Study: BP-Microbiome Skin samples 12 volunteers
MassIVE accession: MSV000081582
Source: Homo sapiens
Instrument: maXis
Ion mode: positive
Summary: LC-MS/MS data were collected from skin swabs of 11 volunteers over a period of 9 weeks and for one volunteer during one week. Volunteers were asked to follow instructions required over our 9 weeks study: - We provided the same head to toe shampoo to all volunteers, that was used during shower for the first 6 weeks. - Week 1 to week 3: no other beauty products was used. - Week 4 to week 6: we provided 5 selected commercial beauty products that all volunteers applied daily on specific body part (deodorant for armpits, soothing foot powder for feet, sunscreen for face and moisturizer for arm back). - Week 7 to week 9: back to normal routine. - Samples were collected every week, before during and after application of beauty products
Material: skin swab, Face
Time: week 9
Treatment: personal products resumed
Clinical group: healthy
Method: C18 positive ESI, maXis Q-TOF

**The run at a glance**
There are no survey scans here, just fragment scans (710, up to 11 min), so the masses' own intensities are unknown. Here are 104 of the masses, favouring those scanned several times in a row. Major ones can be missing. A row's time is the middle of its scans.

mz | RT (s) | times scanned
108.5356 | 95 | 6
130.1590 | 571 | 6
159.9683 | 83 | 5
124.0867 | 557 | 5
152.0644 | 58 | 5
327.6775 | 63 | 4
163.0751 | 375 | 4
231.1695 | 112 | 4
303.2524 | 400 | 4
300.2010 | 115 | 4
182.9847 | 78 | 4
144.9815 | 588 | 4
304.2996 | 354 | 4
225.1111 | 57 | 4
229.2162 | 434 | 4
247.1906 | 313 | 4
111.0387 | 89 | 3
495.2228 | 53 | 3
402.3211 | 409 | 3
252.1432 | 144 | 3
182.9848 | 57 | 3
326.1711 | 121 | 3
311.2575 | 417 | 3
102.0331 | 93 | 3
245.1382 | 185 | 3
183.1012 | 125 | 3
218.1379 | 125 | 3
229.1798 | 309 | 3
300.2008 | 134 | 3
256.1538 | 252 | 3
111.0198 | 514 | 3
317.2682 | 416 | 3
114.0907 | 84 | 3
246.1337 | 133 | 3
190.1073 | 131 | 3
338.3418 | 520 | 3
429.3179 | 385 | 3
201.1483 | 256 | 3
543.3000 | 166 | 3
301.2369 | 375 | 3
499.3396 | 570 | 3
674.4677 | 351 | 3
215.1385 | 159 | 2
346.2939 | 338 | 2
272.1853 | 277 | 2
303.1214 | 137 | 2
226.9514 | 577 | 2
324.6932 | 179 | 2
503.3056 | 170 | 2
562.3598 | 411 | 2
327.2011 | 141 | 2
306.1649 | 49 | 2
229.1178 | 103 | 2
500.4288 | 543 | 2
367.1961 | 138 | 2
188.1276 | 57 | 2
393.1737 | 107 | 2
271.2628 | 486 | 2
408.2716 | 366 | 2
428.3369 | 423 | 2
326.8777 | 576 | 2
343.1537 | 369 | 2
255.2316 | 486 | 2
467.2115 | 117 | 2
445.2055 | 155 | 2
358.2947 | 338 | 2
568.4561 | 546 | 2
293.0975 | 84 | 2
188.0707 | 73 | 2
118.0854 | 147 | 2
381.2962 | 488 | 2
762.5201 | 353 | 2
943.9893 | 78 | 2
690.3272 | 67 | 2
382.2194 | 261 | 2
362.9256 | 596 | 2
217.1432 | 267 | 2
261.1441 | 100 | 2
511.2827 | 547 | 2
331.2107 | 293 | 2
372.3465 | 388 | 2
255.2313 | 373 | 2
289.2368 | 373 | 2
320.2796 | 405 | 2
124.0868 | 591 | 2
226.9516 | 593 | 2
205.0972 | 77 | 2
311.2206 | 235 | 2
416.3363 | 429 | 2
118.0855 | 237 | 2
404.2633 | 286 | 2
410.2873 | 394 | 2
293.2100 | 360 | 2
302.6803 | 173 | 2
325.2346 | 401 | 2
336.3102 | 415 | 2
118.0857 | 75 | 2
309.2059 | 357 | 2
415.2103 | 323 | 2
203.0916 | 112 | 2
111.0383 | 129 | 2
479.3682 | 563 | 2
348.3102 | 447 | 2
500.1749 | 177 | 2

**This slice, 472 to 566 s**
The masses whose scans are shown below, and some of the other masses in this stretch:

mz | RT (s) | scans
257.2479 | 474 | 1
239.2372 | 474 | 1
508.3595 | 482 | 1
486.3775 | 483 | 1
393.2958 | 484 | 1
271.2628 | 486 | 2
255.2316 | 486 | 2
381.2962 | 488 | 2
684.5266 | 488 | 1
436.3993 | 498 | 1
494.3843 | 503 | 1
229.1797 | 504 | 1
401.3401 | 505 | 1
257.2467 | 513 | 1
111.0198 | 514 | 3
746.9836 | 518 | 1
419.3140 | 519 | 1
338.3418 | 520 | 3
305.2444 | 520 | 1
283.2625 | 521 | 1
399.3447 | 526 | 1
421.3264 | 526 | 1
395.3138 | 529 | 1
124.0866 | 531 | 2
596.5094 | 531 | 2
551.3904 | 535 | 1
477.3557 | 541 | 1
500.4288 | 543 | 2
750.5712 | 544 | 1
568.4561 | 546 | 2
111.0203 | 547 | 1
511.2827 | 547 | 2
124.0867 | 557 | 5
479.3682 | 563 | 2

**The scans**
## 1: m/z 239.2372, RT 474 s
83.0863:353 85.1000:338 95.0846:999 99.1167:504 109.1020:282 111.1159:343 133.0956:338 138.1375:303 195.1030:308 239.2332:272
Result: Composition C16H31O+; not identified further.
Fragment ions:
  m/z 111.1159 C8H15+ (loss of C8H16O)
  m/z 109.1020 C8H13+ (loss of C8H18O)
  m/z 99.1167 C7H15+ (loss of C9H16O)
  m/z 95.0846 C7H11+ (loss of C9H20O)
  m/z 85.1000 C6H13+ (loss of C10H18O)
  m/z 83.0863 C6H11+ (loss of C10H20O)

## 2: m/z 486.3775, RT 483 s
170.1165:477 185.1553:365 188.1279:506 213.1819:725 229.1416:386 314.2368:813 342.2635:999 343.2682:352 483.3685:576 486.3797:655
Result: No confident formula. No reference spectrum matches.

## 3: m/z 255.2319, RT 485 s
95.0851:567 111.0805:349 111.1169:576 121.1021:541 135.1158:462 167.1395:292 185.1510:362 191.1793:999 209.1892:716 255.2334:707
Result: Composition C16H31O2+; not identified further.

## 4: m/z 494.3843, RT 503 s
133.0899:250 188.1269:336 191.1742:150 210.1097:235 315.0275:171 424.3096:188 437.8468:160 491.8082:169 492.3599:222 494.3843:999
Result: Ion formula probably C27H53NNaO5+. Another ion of the same compound would help confirm this.

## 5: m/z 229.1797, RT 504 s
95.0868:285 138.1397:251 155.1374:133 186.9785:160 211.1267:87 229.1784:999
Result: Likely formula C13H24O3 ([M+H]+, ion C13H25O3+).
Possible structures for C13H24O3 [M+H]+ (probability):
  CC1CCC(C(C)C)C2(C1)OCC(O)CO2, p=0.37
  CC1CCC(C(C)C)C2(C1)OCC(CO)O2, p=0.10
  not listed, p=0.53
Fragment ions:
  m/z 229.1784 C13H25O3+ precursor
  m/z 95.0868 C7H11+ (loss of C6H14O3)

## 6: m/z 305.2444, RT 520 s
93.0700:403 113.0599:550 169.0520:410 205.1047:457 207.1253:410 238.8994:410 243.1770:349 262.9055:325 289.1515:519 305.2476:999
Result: Composition C18H34NaO2+; not identified further. Another ion of the same compound would help confirm this. Some main peaks are unassigned, so the spectrum may be mixed.

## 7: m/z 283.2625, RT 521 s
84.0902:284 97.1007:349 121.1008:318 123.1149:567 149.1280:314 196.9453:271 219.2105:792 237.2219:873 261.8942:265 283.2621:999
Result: Probably FA 16:1 ethyl ester, C18H34O2, as [M+H]+. Some main peaks are unassigned, so the spectrum may be mixed.

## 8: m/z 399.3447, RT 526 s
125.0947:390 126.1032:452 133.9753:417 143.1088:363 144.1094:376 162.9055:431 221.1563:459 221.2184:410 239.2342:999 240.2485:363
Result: Ion formula probably C24H47O4+. This scan alone may not settle the call. Some main peaks are unassigned, so the spectrum may be mixed.

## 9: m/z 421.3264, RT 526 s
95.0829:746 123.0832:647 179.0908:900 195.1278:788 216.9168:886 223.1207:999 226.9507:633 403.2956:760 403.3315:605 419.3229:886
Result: Ion formula probably C24H46NaO4+. Another ion of the same compound would help confirm this. Some main peaks are unassigned, so the spectrum may be mixed.

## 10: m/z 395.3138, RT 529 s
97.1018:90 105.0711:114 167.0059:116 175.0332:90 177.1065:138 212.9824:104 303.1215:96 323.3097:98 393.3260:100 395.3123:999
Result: Small ions: 97.1018 C7H13+. No confident formula. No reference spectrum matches.

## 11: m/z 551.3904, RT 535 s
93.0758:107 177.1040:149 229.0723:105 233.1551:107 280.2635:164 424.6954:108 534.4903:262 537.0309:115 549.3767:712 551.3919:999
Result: No confident formula. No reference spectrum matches.

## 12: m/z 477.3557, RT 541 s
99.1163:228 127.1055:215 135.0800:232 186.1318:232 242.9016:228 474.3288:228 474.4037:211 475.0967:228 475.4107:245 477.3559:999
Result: Small ions: 99.1163 C7H15+. No confident formula. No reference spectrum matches.

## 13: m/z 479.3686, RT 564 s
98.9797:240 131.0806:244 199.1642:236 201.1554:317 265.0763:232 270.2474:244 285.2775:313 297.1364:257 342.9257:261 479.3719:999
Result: Ion formula probably C27H52NaO5+. Another ion of the same compound would help confirm this. Some main peaks are unassigned, so the spectrum may be mixed.

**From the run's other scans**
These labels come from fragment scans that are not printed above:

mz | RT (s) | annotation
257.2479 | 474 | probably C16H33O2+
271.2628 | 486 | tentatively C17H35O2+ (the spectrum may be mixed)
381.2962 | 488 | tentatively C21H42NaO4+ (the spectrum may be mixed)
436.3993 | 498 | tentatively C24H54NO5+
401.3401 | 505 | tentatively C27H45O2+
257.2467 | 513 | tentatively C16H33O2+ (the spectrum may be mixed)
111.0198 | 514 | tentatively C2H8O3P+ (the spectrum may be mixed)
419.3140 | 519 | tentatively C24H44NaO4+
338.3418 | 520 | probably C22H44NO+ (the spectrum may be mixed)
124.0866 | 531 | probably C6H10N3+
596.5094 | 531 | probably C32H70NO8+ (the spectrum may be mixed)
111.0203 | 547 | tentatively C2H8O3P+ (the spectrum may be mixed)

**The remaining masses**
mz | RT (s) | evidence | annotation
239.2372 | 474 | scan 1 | C16H31O+
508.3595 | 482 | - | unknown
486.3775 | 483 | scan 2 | unknown
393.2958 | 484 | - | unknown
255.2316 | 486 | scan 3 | probably C16H31O2+
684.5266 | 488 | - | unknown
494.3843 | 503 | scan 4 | tentatively C27H53NNaO5+
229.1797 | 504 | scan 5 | probably C13H24O3 [M+H]+
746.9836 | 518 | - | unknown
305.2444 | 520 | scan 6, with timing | probably [M+Na]+ of the molecule that gives 283.2625 (likely FA 16:1 ethyl ester)
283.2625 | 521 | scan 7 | likely FA 16:1 ethyl ester, C18H34O2 [M+H]+ (the spectrum may be mixed)
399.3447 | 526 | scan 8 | tentatively C24H47O4+ (the spectrum may be mixed)
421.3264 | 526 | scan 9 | tentatively C24H46NaO4+ (the spectrum may be mixed)
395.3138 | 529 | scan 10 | unknown
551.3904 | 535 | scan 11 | unknown
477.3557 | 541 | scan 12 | unknown
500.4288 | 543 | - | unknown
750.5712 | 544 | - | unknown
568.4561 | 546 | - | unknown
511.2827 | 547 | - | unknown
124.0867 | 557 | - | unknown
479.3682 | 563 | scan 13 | tentatively C27H52NaO5+ (the spectrum may be mixed)

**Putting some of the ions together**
- At 521 s, 2 masses probably come from one molecule, likely FA 16:1 ethyl ester (C18H34O2): 283.2625 [M+H]+ and 305.2444 [M+Na]+.